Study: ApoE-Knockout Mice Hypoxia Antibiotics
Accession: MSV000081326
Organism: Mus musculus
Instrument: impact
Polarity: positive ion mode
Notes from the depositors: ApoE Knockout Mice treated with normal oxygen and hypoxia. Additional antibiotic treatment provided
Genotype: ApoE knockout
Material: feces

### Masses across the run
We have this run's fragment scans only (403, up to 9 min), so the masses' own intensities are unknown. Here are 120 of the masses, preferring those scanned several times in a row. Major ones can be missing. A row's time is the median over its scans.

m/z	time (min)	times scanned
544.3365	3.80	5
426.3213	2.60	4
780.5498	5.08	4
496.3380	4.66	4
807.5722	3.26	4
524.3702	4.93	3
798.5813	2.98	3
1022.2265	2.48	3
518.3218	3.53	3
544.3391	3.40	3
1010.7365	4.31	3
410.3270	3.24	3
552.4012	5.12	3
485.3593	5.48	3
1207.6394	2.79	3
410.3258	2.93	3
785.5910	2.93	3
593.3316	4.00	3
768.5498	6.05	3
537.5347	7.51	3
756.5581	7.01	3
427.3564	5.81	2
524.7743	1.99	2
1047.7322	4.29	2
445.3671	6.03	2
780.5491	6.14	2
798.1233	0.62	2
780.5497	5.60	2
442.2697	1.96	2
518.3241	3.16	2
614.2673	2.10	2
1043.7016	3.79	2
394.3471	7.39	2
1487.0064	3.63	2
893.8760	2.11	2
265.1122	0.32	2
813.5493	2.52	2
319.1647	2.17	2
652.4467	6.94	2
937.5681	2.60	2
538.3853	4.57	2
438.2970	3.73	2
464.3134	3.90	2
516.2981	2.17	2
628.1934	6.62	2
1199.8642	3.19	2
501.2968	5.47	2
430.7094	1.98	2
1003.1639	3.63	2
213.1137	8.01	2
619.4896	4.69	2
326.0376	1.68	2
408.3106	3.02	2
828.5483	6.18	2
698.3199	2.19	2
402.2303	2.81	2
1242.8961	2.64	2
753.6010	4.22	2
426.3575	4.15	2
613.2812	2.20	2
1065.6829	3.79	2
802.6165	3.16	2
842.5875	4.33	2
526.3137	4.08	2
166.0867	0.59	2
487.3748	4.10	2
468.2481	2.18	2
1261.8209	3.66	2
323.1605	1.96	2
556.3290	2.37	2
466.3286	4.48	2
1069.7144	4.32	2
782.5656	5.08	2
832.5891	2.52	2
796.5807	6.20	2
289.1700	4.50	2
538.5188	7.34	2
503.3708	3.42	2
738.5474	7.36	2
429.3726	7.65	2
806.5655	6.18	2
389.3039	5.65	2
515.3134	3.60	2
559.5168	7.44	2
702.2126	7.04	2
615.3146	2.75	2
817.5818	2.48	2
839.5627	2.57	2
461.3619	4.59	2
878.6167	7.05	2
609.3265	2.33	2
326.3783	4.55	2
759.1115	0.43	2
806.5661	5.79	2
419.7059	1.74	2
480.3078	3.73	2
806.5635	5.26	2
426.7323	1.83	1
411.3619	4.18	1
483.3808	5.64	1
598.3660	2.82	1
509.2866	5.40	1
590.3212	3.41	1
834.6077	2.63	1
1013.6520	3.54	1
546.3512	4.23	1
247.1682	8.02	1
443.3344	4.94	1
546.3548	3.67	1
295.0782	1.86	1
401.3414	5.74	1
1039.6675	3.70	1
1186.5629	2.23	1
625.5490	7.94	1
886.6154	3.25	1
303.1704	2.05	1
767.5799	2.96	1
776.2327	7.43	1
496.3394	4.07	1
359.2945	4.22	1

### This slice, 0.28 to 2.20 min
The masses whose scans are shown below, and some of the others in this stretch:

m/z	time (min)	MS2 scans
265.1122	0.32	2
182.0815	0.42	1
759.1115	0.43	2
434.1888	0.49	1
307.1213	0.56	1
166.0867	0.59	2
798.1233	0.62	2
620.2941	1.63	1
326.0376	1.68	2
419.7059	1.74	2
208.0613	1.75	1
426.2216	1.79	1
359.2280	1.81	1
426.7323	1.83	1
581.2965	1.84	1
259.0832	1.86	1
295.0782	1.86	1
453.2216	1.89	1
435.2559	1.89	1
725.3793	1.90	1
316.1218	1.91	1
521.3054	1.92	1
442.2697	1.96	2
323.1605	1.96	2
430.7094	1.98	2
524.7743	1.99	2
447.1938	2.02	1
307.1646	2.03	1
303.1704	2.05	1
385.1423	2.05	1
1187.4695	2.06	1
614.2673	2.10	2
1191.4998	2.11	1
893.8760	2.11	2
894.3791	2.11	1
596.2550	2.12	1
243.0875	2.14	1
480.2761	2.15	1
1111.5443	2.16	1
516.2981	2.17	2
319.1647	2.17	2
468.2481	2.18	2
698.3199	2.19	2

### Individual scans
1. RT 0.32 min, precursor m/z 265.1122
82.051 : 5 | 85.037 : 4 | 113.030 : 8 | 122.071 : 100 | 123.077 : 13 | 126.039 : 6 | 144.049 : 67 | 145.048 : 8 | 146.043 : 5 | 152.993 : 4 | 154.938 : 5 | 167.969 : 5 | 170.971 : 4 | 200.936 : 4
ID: Composition C12H17N4OS+; not identified further.
Peaks:
- 122.071 C6H8N3+
- 144.049 C6H10NOS+

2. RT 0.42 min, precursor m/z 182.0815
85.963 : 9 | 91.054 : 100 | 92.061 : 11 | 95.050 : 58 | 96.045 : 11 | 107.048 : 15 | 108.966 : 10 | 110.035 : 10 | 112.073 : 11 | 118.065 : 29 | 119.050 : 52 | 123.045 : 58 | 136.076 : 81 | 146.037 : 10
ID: Likely Tyrosine, NC(Cc1ccc(O)cc1)C(=O)O (C9H11NO3, [M+H]+). Likely class: Carboxylic acids and derivatives.
Peaks:
- 91.054 C7H7+ benzyl/tropylium
- 95.050 C6H7O+ (*c1ccc(O)cc1)
- 96.045 C5H6NO+ loss of C4H6O2
- 118.065 C8H8N+ loss of CH2O2 + H2O
- 119.050 C8H7O+ loss of CH5NO2
- 136.076 C8H10NO+ tyrosine immonium
Candidates for C9H11NO3 [M+H]+, with the chance of each:
- Tyrosine, NC(Cc1ccc(O)cc1)C(=O)O 84%
- not listed 16%

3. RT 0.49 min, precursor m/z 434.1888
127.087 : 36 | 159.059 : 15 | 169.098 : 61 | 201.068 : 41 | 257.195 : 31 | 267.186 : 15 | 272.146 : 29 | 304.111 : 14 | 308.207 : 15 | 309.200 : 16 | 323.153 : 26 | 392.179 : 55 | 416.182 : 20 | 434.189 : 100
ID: Ion C17H32N5O4S2+, likely [M+H]+ of C17H31N5O4S2; structure open. A better scan would help confirm this.
Peaks:
- 127.087 C6H11N2O+
- 159.059 C6H11N2OS+
- 169.098 C8H13N2O2+
- 201.068 C6H11N5OS+•
- 267.186 C10H27N4O2S+
- 308.207 C15H26N5O2+
- 323.153 C15H23N4O2S+
- 392.179 C15H30N5O3S2+ loss of C2H2O
- 416.182 C17H30N5O3S2+ loss of H2O
- 434.189 C17H32N5O4S2+ (precursor)

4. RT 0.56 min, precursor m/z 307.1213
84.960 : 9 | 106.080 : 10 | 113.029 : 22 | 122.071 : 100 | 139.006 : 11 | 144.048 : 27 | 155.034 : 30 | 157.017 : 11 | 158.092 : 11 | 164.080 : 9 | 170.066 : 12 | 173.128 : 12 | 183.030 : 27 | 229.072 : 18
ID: Tentative composition C14H19N4O2S+. A better scan would help confirm this.
Peaks:
- 122.071 C6H8N3+
- 144.048 C6H10NOS+
- 229.072 C11H9N4O2+
Candidates for C14H19N4O2S [M]+, with the chance of each:
- CC(=O)OCCc1sc[n+](Cc2cnc(C)nc2N)c1C 25%
- CC(=O)Nc1ccc(C[n+]2csc(CCO)c2C)c(N)n1 9%
- not listed 66%

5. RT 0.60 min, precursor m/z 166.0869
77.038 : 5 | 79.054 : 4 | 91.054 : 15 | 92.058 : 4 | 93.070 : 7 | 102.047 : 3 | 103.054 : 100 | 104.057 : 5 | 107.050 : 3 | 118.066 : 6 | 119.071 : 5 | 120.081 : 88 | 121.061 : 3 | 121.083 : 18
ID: Neutral formula C9H11NO2 ([M+H]+); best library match Phenylalanine, SMILES c1cccc(CC(N)C(=O)O)c1.
Peaks:
- 79.054 C6H7+ (*c1ccccc1)
- 91.054 C7H7+ benzyl/tropylium
- 93.070 C7H9+ (*Cc1ccccc1)
- 103.054 C8H7+ loss of CH5NO2
- 120.081 C8H10N+ phenylalanine immonium

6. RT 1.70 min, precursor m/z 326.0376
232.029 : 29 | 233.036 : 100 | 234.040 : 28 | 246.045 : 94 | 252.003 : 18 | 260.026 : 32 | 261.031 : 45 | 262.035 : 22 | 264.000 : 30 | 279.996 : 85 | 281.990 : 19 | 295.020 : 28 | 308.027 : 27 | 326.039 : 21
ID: Likely Urothion, CSc1c(C(O)CO)sc2nc3nc(N)[nH]c(=O)c3nc12 (C11H11N5O3S2, [M+H]+).
Peaks:
- 232.029 C9H6N5OS+ loss of C2H6O2S
- 233.036 C9H7N5OS+•
- 246.045 C10H8N5OS+ loss of CH4O2S
- 252.003 C10H8N2O2S2+•
- 260.026 C7H10N5O2S2+ loss of C4H2O
- 261.031 C10H7N5O2S+•
- 264.000 C9H6N5OS2+ (*c1sc2nc3nc(N)[nH]c(=O)c3nc2c1SC)
- 279.996 C9H6N5O2S2+ loss of C2H6O
- 281.990 C9H6N4O3S2+•
- 295.020 C10H9N5O2S2+•
- 308.027 C11H10N5O2S2+ loss of H2O
- 326.039 C11H12N5O3S2+ (precursor)
Candidates for C11H11N5O3S2 [M+H]+, with the chance of each:
- Urothion, CSc1c(C(O)CO)sc2nc3nc(N)[nH]c(=O)c3nc12 77%
- not listed 23%

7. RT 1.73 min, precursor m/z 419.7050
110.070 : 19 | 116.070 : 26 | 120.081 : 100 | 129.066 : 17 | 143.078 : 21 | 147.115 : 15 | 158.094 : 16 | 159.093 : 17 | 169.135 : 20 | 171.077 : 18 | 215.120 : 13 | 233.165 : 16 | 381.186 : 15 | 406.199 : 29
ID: Small ions: 169.135 C9H17N2O+, 120.081 C8H10N+, 116.070 C5H10NO2+.

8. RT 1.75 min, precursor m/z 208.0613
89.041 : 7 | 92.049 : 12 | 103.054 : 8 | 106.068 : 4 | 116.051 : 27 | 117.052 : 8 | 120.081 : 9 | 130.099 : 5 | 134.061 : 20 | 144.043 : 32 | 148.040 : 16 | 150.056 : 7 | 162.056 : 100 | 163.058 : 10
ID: Ion C10H10NO4+, likely [M+H]+ of C10H9NO4; structure open.
Peaks:
- 92.049 C6H6N+
- 103.054 C8H7+
- 116.051 C8H6N+ loss of C2H4O4
- 120.081 C8H10N+ loss of C2O4
- 134.061 C8H8NO+ loss of C2H2O3
- 148.040 C8H6NO2+ loss of C2H4O2
- 150.056 C8H8NO2+ loss of C2H2O2
- 162.056 C9H8NO2+ loss of CH2O2
Candidates for C10H9NO4 [M+H]+, with the chance of each:
- 2-(7-hydroxy-2-oxo-1,3-dihydroindol-3-yl)acetic acid, O=C(O)CC1C(=O)Nc2c(O)cccc21 14%
- 2-(6-hydroxy-2-oxo-1,3-dihydroindol-3-yl)acetic acid, O=C(O)CC1C(=O)Nc2cc(O)ccc21 5%
- 2-(5-hydroxy-2-oxo-1,3-dihydroindol-3-yl)acetic acid, O=C(O)CC1C(=O)Nc2ccc(O)cc21 (in silico) 3%
- not listed 78%

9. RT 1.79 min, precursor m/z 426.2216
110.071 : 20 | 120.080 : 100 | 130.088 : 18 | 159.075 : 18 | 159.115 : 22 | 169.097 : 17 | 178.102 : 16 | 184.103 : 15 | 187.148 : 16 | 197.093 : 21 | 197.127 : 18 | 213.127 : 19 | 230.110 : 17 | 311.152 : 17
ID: Small ions: 120.080 C8H10N+, 110.071 C5H8N3+.

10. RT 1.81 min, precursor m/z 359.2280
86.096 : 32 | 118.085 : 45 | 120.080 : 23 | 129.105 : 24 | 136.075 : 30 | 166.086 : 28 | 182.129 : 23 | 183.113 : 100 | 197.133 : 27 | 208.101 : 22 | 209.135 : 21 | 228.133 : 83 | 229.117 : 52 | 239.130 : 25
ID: Ion C16H31N4O5+, likely [M+H]+ of C16H30N4O5; structure open. A better scan would help confirm this.
Peaks:
- 86.096 C5H12N+
- 120.080 C8H10N+
- 136.075 C8H10NO+
- 166.086 C9H12NO2+
- 182.129 C9H16N3O+
- 183.113 C9H15N2O2+
- 228.133 C10H18N3O3+
Candidates for C16H30N4O5 [M+H]+, with the chance of each:
- Ile-Gln-Val, CCC(C)C(N)C(=O)NC(CCC(N)=O)C(=O)NC(C(=O)O)C(C)C 17%
- Leu-Gln-Val, CC(C)CC(N)C(=O)NC(CCC(N)=O)C(=O)NC(C(=O)O)C(C)C 8%
- not listed 75%

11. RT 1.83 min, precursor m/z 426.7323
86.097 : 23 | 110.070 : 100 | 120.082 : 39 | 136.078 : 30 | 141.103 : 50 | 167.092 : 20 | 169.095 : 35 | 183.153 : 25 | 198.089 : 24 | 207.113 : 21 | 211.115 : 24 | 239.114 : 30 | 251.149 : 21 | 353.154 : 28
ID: Small ions: 141.103 C7H13N2O+, 120.082 C8H10N+, 86.097 C5H12N+.

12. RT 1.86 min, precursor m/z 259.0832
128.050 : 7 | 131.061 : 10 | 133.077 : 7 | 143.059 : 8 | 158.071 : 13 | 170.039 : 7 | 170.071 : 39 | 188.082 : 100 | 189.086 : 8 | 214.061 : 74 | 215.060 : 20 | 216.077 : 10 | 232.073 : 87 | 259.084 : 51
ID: Ion C12H11N4O3+, likely [M+H]+ of C12H10N4O3; structure open.
Peaks:
- 128.050 C9H6N+
- 131.061 C8H7N2+
- 133.077 C8H9N2+
- 158.071 C9H8N3+
- 170.071 C10H8N3+ loss of C2H3NO3
- 188.082 C10H10N3O+ loss of C2HNO2
- 214.061 C11H8N3O2+ loss of CH3NO
- 216.077 C11H10N3O2+ loss of HNCO
- 232.073 C11H10N3O3+ loss of HCN
- 259.084 C12H11N4O3+ (precursor)
Candidates for C12H10N4O3 [M+H]+, with the chance of each:
- 11-hydroxylumichrome, Cc1cc2nc3[nH]c(=O)[nH]c(=O)c3nc2cc1CO 30%
- 8-(hydroxymethyl)-7-methyl-1H-benzo[g]pteridine-2,4-dione, Cc1cc2nc3c(=O)[nH]c(=O)nc-3[nH]c2cc1CO (in silico) 6%
- not listed 64%

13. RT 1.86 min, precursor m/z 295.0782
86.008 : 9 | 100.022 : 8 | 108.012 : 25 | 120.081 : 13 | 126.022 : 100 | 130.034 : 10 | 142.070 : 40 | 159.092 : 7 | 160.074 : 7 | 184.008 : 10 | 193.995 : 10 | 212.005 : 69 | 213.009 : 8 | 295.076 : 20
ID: Ion C10H19N2O4S2+, likely [M+H]+ of C10H18N2O4S2; structure open.
Peaks:
- 100.022 C4H6NS+
- 108.012 C2H6NO2S+
- 120.081 C8H10N+
- 126.022 C2H8NO3S+
- 142.070 C7H12NS+
- 159.092 C10H11N2+
- 193.995 C5H8NO3S2+
- 212.005 C5H10NO4S2+ loss of C5H9N
- 295.076 C10H19N2O4S2+ (precursor)
Candidates for C10H18N2O4S2 [M+H]+, with the chance of each:
- CCC(C)C1=NC(C(=O)NCCS(=O)(=O)O)CS1 50%
- not listed 50%

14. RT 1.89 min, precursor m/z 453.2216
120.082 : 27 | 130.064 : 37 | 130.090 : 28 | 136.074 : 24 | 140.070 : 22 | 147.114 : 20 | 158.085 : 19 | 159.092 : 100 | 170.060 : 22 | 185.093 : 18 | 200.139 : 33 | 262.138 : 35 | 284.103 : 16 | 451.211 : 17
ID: Small ions: 159.092 C10H11N2+, 120.082 C8H10N+.

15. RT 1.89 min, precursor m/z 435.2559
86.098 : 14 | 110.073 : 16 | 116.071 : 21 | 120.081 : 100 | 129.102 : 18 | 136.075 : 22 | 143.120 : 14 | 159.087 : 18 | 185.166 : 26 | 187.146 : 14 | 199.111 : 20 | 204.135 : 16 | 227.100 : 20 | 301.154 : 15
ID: Small ions: 120.081 C8H10N+, 116.071 C5H10NO2+.

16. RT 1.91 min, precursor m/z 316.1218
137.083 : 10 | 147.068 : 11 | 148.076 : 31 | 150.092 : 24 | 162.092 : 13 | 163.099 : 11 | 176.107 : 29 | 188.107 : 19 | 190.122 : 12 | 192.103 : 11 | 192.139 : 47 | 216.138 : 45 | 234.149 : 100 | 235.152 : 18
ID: Small ions: 150.092 C9H12NO+. Formula candidates: C14H22NO5S+ 0.08.

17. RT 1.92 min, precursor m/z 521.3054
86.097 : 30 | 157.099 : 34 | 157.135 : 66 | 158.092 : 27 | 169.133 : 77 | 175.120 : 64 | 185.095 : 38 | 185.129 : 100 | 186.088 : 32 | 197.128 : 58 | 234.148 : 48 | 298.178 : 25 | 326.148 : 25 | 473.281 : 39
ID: Small ions: 157.135 C8H17N2O+, 86.097 C5H12N+.

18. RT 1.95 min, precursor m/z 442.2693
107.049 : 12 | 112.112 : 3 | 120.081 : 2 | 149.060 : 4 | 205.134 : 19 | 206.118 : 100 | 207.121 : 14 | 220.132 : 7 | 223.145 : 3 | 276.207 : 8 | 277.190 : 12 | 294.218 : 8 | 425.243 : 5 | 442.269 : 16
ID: Ion C25H36N3O4+, likely [M+H]+ of C25H35N3O4; structure open. Likely class: Phenols.
Peaks:
- 107.049 C7H7O+
- 149.060 C9H9O2+
- 205.134 C12H17N2O+
- 206.118 C12H16NO2+
- 220.132 C13H18NO2+
- 276.207 C16H26N3O+
- 277.190 C16H25N2O2+
- 294.218 C16H28N3O2+
- 425.243 C25H33N2O4+ loss of NH3
- 442.269 C25H36N3O4+ (precursor)
Candidates for C25H35N3O4 [M+H]+, with the chance of each:
- NCCCCN(CCCNC(=O)CCc1ccc(O)cc1)C(=O)CCc1ccc(O)cc1 (in silico) 11%
- O=C(CCc1ccc(O)cc1)NCCCCNCCCNC(=O)CCc1ccc(O)cc1 (in silico) 5%
- not listed 84%

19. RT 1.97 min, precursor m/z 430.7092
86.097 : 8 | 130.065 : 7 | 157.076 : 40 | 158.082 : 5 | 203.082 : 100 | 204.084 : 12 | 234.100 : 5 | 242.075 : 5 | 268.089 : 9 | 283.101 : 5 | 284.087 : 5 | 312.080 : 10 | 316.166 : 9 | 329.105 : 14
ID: Small ions: 157.076 C10H9N2+, 130.065 C9H8N+, 86.097 C5H12N+.

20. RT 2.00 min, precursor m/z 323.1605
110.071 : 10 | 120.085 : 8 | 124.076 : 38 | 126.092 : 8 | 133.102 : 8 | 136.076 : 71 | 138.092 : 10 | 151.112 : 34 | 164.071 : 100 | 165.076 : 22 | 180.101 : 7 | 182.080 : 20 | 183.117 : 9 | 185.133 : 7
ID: Tentative composition C16H23N2O5+.
Peaks:
- 124.076 C7H10NO+
- 126.092 C7H12NO+
- 133.102 C10H13+
- 136.076 C8H10NO+
- 138.092 C8H12NO+
- 151.112 C10H15O+
- 164.071 C9H10NO2+
- 183.117 C14H15+
- 185.133 C14H17+

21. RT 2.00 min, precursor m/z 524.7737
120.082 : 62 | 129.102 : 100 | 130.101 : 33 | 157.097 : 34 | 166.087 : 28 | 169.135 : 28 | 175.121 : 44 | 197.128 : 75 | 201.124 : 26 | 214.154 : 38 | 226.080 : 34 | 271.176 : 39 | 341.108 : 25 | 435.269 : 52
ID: Small ions: 169.135 C9H17N2O+, 120.082 C8H10N+.

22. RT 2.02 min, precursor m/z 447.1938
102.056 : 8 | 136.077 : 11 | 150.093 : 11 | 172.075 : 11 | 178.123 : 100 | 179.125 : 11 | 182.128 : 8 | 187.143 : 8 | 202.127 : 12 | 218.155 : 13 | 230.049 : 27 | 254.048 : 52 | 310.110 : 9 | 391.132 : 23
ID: Losses from the precursor: C4H8 to 391.132. Small ions: 150.093 C9H12NO+, 136.077 C8H10NO+, 102.056 C4H8NO2+.

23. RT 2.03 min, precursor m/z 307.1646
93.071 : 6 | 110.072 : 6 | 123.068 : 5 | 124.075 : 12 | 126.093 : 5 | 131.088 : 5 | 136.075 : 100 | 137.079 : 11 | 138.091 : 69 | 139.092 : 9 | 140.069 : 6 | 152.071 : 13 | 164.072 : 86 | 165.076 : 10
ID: Tentative composition C16H23N2O4+. A better scan would help confirm this.
Peaks:
- 93.071 C7H9+
- 124.075 C7H10NO+
- 136.075 C8H10NO+
- 138.091 C8H12NO+
- 152.071 C8H10NO2+
- 164.072 C9H10NO2+

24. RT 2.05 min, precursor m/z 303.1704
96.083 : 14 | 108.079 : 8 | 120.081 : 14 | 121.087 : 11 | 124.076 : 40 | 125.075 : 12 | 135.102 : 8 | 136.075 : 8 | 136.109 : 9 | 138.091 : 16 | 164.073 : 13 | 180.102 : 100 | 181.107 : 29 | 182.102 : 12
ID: Tentative composition C17H23N2O3+.
Peaks:
- 120.081 C8H10N+
- 121.087 C5H13O3+
- 124.076 C7H10NO+
- 135.102 C6H15O3+
- 136.075 C8H10NO+
- 138.091 C8H12NO+
- 180.102 C10H14NO2+

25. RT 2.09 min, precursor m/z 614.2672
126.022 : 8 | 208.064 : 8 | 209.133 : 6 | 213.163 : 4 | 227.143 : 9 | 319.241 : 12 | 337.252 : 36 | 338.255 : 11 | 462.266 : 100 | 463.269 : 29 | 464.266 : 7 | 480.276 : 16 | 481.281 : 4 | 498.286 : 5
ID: Tentative composition C26H48NO11S2+. Another ion of the same compound would help confirm this.
Peaks:
- 126.022 C2H8NO3S+
- 208.064 C7H14NO4S+
- 209.133 C16H17+
- 227.143 C16H19O+
- 319.241 C24H31+
- 337.252 C24H33O+

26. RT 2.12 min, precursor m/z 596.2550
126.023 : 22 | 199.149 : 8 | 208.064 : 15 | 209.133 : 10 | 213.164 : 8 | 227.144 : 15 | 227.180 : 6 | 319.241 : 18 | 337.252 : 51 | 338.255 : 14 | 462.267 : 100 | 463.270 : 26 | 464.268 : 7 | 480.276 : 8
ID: [M+H]+ of C26H45NO10S2; a weak lead is 3-Sulfocholyltaurine, CC(CCC(=O)NCCS(=O)(=O)O)C1CCC2C3C(O)CC4CC(OS(=O)(=O)O)CCC4(C)C3CC(O)C12C or something close to it.
Peaks:
- 126.023 C2H8NO3S+
- 199.149 C15H19+
- 208.064 C7H14NO4S+
- 209.133 C16H17+
- 213.164 C16H21+
- 227.144 C16H19O+
- 227.180 C17H23+
- 319.241 C24H31+
- 337.252 C24H33O+
Candidates for C26H45NO10S2 [M+H]+, with the chance of each:
- 3-Sulfocholyltaurine, CC(CCC(=O)NCCS(=O)(=O)O)C1CCC2C3C(O)CC4CC(OS(=O)(=O)O)CCC4(C)C3CC(O)C12C 40%
- CC(CCC(=O)NCCS(=O)(=O)O)C1CCC2C3C(OS(=O)(=O)O)CC4CC(O)CCC4(C)C3CC(O)C12C 13%
- CC(CCC(=O)NCCS(=O)(=O)O)C1CCC2C3C(OS(=O)(=O)O)C(O)C4CC(O)CCC4(C)C3CCC12C 6%
- not listed 41%

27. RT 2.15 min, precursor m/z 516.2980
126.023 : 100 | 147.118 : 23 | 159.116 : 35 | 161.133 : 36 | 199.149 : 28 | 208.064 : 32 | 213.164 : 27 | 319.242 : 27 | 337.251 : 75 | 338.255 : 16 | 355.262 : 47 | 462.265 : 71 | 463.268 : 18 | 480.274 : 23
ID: Ion C26H46NO7S+, likely [M+H]+ of C26H45NO7S; structure open.
Peaks:
- 126.023 C2H8NO3S+
- 147.118 C11H15+
- 159.116 C12H15+
- 161.133 C12H17+
- 199.149 C15H19+
- 208.064 C7H14NO4S+
- 213.164 C16H21+
- 319.242 C24H31+
- 337.251 C24H33O+
- 355.262 C24H35O2+

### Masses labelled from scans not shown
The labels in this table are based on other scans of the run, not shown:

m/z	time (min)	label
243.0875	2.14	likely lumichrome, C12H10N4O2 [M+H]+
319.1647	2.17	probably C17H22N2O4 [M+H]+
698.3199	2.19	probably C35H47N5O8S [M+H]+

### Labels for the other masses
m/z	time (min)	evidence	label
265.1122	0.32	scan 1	C12H17N4OS+
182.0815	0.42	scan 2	likely Tyrosine, C9H11NO3 [M+H]+
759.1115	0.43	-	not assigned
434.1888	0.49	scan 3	probably C17H31N5O4S2 [M+H]+
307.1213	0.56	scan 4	tentatively C14H19N4O2S+
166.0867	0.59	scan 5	putatively Phenylalanine, C9H11NO2 [M+H]+
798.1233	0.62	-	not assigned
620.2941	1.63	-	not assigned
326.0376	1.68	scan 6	likely Urothion, C11H11N5O3S2 [M+H]+
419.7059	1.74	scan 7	not assigned
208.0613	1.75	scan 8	probably C10H9NO4 [M+H]+
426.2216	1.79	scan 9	not assigned
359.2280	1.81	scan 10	probably C16H30N4O5 [M+H]+
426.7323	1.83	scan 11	not assigned
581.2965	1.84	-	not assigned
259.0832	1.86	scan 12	probably C12H10N4O3 [M+H]+
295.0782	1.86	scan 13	probably C10H18N2O4S2 [M+H]+
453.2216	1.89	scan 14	not assigned
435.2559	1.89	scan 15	not assigned
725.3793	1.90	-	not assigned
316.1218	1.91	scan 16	not assigned
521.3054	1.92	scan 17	not assigned
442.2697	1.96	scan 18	probably C25H35N3O4 [M+H]+
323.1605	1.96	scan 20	tentatively C16H23N2O5+
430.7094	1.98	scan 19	not assigned
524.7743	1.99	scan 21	not assigned
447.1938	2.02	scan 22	not assigned
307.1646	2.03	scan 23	tentatively C16H23N2O4+
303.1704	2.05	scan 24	tentatively C17H23N2O3+
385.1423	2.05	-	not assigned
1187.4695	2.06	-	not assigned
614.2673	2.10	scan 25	tentatively C26H48NO11S2+
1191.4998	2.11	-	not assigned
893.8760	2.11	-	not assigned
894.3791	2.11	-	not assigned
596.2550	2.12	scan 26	tentatively 3-Sulfocholyltaurine or an isomer, C26H45NO10S2 [M+H]+
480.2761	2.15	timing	probably [M+H-2H2O]+ of the molecule that gives 516.2981 (C26H45NO7S)
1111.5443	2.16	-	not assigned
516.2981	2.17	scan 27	probably C26H45NO7S [M+H]+
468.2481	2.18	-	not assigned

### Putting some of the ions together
- At 2.17 min, 2 masses probably come from one molecule, C26H45NO7S: 516.2981 [M+H]+ and 480.2761 [M+H-2H2O]+.